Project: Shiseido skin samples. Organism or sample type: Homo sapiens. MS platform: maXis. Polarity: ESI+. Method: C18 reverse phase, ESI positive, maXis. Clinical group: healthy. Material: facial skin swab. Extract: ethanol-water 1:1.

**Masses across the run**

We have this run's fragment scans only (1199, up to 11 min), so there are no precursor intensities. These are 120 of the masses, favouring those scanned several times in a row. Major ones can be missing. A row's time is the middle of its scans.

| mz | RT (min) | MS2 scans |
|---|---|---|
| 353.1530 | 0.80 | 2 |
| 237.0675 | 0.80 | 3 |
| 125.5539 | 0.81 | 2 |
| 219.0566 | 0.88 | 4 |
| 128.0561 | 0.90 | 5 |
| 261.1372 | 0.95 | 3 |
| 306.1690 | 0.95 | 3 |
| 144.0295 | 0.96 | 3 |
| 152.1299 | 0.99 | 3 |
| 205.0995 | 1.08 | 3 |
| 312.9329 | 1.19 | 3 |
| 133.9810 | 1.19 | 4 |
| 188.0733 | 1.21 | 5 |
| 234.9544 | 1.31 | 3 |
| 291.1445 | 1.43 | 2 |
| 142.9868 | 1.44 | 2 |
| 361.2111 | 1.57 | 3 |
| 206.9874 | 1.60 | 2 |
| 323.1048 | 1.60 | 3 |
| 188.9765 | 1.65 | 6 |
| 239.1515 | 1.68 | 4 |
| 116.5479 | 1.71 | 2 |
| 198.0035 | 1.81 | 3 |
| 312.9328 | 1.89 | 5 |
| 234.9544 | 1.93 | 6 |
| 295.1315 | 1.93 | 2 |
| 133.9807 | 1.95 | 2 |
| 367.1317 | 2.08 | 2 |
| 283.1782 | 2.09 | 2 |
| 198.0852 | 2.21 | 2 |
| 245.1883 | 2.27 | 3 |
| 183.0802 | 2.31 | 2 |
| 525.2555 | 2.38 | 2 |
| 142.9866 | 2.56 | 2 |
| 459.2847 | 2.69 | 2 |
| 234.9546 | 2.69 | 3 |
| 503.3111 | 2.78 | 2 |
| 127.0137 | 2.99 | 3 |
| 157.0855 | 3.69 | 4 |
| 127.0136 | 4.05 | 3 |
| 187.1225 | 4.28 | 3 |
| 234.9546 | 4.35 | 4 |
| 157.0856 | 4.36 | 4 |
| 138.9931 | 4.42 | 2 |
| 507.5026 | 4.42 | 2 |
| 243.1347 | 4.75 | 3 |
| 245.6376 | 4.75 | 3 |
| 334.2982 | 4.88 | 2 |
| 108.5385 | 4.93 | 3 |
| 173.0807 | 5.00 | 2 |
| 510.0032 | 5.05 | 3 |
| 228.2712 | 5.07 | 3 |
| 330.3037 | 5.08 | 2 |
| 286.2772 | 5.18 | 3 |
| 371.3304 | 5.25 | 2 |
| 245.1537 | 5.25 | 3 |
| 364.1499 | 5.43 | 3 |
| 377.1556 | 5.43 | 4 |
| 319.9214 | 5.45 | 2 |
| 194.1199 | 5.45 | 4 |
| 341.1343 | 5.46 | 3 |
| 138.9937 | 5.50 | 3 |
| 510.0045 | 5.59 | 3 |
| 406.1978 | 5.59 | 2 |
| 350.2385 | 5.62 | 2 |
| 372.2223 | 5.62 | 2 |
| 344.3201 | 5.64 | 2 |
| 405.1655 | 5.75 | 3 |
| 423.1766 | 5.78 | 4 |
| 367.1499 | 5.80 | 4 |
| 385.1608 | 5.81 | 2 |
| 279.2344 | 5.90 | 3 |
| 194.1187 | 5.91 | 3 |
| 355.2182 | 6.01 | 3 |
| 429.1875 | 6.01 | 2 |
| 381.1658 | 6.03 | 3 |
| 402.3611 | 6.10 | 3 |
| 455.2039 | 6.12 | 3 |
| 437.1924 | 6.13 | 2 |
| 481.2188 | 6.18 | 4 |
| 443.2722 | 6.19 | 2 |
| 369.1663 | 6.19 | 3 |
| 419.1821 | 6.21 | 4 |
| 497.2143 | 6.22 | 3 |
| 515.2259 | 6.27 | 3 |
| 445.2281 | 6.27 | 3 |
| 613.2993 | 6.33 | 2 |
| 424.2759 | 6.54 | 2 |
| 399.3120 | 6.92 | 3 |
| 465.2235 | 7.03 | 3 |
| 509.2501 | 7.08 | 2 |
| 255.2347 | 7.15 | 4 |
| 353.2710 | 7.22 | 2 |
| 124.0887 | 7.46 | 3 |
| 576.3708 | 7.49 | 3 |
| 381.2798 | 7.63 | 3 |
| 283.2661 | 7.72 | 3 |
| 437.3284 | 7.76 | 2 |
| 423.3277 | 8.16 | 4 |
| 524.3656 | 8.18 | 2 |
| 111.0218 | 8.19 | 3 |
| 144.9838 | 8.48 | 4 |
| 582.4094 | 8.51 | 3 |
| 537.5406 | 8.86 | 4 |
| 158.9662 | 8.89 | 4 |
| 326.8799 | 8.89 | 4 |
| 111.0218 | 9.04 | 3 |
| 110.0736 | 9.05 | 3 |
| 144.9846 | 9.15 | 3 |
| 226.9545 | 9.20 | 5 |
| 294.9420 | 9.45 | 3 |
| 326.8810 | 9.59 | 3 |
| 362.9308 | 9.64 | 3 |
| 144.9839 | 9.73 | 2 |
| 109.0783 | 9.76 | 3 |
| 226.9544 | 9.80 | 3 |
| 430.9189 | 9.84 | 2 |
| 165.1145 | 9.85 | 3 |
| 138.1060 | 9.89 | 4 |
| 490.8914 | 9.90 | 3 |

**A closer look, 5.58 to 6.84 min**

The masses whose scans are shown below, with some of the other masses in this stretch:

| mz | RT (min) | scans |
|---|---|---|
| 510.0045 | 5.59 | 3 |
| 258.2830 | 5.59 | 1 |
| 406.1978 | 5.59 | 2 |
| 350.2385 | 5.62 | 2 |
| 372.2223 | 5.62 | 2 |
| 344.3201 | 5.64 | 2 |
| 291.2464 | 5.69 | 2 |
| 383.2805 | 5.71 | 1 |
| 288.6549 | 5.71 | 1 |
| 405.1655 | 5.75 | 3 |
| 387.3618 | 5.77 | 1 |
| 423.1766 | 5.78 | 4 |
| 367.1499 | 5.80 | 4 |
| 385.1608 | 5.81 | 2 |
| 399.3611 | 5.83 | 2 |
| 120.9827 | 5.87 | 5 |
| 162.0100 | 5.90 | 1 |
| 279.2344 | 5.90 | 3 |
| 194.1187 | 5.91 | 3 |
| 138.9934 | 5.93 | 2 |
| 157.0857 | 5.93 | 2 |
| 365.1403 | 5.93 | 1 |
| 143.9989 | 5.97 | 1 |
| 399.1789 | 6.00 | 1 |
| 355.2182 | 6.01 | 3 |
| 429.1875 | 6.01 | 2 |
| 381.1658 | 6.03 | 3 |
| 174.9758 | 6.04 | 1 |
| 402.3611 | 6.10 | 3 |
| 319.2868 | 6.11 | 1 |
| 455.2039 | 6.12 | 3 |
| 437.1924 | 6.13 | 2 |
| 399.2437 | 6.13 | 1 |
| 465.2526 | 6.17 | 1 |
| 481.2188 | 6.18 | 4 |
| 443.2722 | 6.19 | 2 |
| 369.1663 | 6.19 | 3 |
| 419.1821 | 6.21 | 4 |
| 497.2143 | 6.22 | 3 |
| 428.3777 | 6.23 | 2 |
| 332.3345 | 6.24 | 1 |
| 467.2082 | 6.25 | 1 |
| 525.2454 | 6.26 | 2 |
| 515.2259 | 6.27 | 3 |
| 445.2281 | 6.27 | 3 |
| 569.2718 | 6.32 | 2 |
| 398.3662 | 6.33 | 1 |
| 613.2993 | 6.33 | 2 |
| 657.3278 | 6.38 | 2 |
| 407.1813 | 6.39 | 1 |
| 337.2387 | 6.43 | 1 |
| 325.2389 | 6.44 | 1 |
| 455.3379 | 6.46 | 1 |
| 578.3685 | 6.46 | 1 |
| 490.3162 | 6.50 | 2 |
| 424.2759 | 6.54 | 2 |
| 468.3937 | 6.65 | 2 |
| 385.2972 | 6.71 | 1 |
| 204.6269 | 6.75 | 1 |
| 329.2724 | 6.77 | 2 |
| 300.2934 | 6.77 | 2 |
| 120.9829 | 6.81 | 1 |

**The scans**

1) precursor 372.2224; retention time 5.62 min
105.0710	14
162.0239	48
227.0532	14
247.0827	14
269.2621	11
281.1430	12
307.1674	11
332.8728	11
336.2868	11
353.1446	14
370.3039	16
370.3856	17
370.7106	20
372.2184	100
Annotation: Best ion formula, uncertain: C17H35NNaO4S+. This ion alone may not settle the call.

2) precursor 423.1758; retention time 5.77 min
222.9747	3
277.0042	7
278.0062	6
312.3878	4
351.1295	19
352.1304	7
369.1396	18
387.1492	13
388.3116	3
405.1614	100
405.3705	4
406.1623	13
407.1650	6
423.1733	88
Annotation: Tentative formulas, best first: C21H26ClF2N4O+, score 0.19. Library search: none.

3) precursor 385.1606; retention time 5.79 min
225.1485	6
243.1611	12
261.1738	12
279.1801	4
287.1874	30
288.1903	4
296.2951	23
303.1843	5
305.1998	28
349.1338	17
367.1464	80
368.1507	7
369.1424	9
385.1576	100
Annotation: Tentative formulas, best first: C21H25N2O3S+, score 0.13. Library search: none.

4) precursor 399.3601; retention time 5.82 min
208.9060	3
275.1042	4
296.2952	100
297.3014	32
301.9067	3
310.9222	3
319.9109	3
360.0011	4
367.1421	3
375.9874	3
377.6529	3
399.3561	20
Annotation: Likely pendecamaine, CCCCCCCCCCCCCCCC(=O)NCCC[N+](C)(C)CC(=O)[O-] or a close isomer (C23H46N2O3, [M+H]+). This scan alone may not settle the call. Confidence 0.76.
Annotated peaks:
  296.2952 = C19H38NO+ (C4H9NO2 lost)
  399.3561 = C23H47N2O3+ precursor

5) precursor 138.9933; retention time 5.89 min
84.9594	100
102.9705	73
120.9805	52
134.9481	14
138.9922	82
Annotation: Reads as calcium adduct ion (CaCH7O5+). Confidence 0.79.

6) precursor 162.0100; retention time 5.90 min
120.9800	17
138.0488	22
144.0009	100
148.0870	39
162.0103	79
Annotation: Reads as inorganic or metal-containing ion. This scan alone may not settle the call. Confidence 0.65.

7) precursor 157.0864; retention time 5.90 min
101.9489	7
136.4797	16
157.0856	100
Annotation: Reads as inorganic or metal-containing ion. This scan alone may not settle the call. Confidence 0.72.

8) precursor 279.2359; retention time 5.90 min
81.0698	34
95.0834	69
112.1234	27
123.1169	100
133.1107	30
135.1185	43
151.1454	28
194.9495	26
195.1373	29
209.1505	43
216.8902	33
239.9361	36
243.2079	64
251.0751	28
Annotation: Fragments with one fitting formula: 135.1185 C10H15+. No confident formula. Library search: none.

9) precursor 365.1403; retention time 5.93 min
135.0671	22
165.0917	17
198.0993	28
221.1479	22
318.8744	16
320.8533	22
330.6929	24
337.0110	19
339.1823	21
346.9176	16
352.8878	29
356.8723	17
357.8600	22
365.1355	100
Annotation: Best ion formula, uncertain: C20H22NaO5+. This ion alone may not settle the call. Much of the strong signal is not assigned to this ion.

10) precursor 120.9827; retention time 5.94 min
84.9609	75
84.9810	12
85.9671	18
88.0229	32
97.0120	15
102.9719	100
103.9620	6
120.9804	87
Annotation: Reads as inorganic or metal-containing ion. This scan alone may not settle the call. Confidence 0.76.

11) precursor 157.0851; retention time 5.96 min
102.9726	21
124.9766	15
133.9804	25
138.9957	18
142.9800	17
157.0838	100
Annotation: Reads as inorganic or metal-containing ion. Confidence 0.80.

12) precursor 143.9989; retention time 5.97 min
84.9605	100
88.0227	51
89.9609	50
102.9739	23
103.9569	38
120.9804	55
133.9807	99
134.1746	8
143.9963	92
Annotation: Reads as inorganic or metal-containing ion. This scan alone may not settle the call. Confidence 0.73.

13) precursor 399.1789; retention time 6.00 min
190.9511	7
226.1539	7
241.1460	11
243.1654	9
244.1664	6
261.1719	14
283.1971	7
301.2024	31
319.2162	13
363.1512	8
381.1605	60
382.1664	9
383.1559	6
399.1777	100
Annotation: Best ion formula, uncertain: C21H28NaO6+.

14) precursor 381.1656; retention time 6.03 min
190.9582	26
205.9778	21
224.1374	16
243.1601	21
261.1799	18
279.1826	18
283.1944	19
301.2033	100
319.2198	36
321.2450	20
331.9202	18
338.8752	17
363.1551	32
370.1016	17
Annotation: Precursor loses H2O to 363.1551. No confident formula. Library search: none.

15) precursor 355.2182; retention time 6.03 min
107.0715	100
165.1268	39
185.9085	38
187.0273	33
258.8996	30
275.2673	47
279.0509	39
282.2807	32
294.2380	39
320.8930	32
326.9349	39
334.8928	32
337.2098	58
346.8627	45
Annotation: Best ion formula, uncertain: C16H35O6S+. This scan alone may not settle the call. Much of the strong signal is not assigned to this ion.

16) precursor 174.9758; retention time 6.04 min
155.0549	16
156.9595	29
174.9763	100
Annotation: Reads as inorganic or metal-containing ion. This scan alone may not settle the call. Confidence 0.78.

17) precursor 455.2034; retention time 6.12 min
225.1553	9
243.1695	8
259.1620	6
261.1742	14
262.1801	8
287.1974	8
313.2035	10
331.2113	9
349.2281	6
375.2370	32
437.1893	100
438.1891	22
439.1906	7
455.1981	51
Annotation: Precursor loses H2O to 437.1893, HPO3 to 375.2370. No confident formula. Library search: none.

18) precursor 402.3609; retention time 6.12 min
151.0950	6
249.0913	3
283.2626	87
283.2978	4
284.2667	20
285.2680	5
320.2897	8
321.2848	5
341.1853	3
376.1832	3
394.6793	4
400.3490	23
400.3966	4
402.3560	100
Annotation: [M]+ of C23H48NO4; a weak lead is 2-hexadecanoyloxyethyl-bis(2-hydroxyethyl)-methylazanium, CCCCCCCCCCCCCCCC(=O)OCC[N+](C)(CCO)CCO or something close to it. This scan alone may not settle the call. Confidence 0.64.
Annotated peaks:
  151.0950 = C6H15O4+
  283.2626 = C18H35O2+ (C5H13NO2 lost)
  283.2978 = C19H39O+ (C4H9NO3 lost)
  402.3560 = C23H48NO4+ precursor

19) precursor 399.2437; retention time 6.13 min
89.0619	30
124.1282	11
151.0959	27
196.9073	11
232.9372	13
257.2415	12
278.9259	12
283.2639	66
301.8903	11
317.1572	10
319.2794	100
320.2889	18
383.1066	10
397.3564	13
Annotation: Best ion formula, uncertain: C18H39O7S+. This scan alone may not settle the call. Much of the strong signal is not assigned to this ion.

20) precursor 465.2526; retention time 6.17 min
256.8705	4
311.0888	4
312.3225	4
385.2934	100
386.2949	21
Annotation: [M+Na]+ of C20H42O8S; a weak lead is CCCCCCCCCCCCOCCOCCOCCOCCOS(=O)(=O)O or something close to it. This scan alone may not settle the call. Confidence 0.56.
Annotated peaks:
  385.2934 = C20H42NaO5+ (SO3 lost)

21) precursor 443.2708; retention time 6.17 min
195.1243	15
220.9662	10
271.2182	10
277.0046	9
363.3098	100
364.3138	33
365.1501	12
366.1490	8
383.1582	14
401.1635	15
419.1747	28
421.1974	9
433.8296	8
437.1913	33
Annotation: Elutes with scan 20, and the two masses fit one molecule, C20H42O8S, as [M+Na]+ there and [M+H]+ here. The ion is then C20H43O8S+.

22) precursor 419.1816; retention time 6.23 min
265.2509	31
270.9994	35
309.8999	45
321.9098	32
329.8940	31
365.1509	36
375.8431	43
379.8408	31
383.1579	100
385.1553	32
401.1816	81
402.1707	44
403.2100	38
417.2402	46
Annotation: Precursor loses 2 H2O to 383.1579, 3 H2O to 365.1509. No confident formula. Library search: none.

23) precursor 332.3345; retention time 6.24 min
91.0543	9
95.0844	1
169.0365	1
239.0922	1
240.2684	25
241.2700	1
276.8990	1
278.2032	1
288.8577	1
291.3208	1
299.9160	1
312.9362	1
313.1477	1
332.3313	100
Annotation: [M]+ of C23H42N; a weak lead is Benzyl-dimethyl-tetradecylammonium, CCCCCCCCCCCCCC[N+](C)(C)Cc1ccccc1 or something close to it. This scan alone may not settle the call. Confidence 0.54.
Annotated peaks:
  91.0543 = C7H7+
  95.0844 = C7H11+
  240.2684 = C16H34N+ (C7H8 lost)
  332.3313 = C23H42N+ precursor

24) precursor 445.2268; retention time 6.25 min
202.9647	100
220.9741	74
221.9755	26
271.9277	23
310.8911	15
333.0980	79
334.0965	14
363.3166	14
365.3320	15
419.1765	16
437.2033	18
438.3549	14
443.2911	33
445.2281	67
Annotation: Best ion formula, uncertain: C20H38NaO7S+. This ion alone may not settle the call.

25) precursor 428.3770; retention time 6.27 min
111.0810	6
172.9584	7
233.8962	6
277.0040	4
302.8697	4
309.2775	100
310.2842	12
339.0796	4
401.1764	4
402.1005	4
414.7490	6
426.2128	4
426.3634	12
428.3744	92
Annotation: The ion is C25H50NO4+. This scan alone may not settle the call. Confidence 0.96.
Annotated peaks:
  111.0810 = C7H11O+
  309.2775 = C20H37O2+ (C5H13NO2 lost)
  428.3744 = C25H50NO4+ precursor

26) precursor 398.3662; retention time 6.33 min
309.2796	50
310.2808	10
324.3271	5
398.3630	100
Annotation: Best ion formula, uncertain: C24H48NO3+. This scan alone may not settle the call. Confidence 0.78.
Annotated peaks:
  309.2796 = C20H37O2+ (C4H11NO lost)
  324.3271 = C21H42NO+ (C3H6O2 lost)
  398.3630 = C24H48NO3+ precursor

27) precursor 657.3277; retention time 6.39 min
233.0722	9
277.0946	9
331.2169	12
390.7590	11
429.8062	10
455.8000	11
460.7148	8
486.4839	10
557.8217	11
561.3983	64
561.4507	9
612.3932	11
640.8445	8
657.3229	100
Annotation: Tentative formulas, best first: C38H49N4O2S2+, score 0.10. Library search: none.

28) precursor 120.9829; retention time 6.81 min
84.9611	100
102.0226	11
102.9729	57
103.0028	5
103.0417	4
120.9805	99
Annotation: Precursor loses H2O to 102.9729, 2 H2O to 84.9611. No confident formula. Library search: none.

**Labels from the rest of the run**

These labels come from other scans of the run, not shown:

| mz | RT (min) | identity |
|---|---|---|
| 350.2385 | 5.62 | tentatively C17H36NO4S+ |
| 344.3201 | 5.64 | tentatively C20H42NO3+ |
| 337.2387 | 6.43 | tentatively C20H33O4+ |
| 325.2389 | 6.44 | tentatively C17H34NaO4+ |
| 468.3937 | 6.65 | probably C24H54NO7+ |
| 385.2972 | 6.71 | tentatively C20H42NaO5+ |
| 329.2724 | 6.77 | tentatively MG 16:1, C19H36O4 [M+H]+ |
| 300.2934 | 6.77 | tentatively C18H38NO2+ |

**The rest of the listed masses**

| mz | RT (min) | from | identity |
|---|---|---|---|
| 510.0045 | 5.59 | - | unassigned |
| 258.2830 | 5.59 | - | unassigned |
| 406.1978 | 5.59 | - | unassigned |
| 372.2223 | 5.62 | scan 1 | tentatively C17H35NNaO4S+ |
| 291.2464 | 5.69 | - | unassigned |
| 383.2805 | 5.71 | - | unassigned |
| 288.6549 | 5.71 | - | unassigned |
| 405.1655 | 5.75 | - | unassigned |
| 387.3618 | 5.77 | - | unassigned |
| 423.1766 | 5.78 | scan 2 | unassigned |
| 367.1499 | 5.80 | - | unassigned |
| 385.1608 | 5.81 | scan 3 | unassigned |
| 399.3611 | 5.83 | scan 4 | likely pendecamaine or an isomer, C23H46N2O3 [M+H]+, usually a lab contaminant |
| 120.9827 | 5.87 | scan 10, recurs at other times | probably an inorganic or metal-containing ion (perhaps background, or a peak's tail) |
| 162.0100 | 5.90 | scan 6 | probably an inorganic or metal-containing ion |
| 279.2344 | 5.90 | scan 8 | unassigned |
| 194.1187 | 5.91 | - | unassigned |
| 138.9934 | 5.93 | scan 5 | probably a calcium adduct ion |
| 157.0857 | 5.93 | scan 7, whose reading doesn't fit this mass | unassigned |
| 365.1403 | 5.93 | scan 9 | tentatively C20H22NaO5+ (the spectrum may be mixed) |
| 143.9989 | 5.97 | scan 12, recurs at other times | probably an inorganic or metal-containing ion (perhaps background, or a peak's tail) |
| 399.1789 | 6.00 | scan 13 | tentatively C21H28NaO6+ |
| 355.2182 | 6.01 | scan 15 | tentatively C16H35O6S+ (the spectrum may be mixed) |
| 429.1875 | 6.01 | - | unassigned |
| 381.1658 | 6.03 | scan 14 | unassigned |
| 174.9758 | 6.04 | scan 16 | probably an inorganic or metal-containing ion |
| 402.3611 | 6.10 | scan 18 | tentatively 2-hexadecanoyloxyethyl-bis(2-hydroxyethyl)-methylazanium or an isomer, C23H48NO4 [M]+, usually a lab contaminant |
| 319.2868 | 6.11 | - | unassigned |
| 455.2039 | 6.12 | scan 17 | unassigned |
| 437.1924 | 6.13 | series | likely a PEG-type polymer or detergent, in a series 44.026 Da apart in neutral mass |
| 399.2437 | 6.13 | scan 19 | tentatively C18H39O7S+ (the spectrum may be mixed) |
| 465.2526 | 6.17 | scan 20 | tentatively CCCCCCCCCCCCOCCOCCOCCOCCOS(=O)(=O)O or an isomer, C20H42O8S [M+Na]+, usually a lab contaminant |
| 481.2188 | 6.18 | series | likely a PEG-type polymer or detergent, in a series 44.026 Da apart in neutral mass |
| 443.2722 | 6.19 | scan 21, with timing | probably [M+H]+ of the molecule that gives 465.2526 (tentatively CCCCCCCCCCCCOCCOCCOCCOCCOS(=O)(=O)O or an isomer), usually a lab contaminant |
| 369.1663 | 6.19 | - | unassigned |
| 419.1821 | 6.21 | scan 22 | unassigned |
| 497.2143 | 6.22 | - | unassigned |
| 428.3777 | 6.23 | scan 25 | probably C25H50NO4+ |
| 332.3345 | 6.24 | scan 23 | tentatively Benzyl-dimethyl-tetradecylammonium or an isomer, C23H42N [M]+, usually a lab contaminant |
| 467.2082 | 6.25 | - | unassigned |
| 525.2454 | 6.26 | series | likely a PEG-type polymer or detergent, in a series 44.026 Da apart in neutral mass |
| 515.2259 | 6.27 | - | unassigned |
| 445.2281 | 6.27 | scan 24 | tentatively C20H38NaO7S+ |
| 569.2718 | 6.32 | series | likely a PEG-type polymer or detergent, in a series 44.026 Da apart in neutral mass |
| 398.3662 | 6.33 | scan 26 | tentatively C24H48NO3+ |
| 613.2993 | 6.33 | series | likely a PEG-type polymer or detergent, in a series 44.026 Da apart in neutral mass |
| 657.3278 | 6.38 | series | likely a PEG-type polymer or detergent, in a series 44.026 Da apart in neutral mass |
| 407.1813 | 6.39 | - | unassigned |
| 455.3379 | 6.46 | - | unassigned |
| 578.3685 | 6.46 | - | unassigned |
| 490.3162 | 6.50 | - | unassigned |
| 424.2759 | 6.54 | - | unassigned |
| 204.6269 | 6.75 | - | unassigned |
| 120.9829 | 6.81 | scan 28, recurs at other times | unassigned (perhaps background, or a peak's tail) |

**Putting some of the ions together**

- At 6.17 min, 2 masses probably come from one molecule, tentatively CCCCCCCCCCCCOCCOCCOCCOCCOS(=O)(=O)O or an isomer (C20H42O8S), usually a lab contaminant: 465.2526 [M+Na]+ and 443.2722 [M+H]+.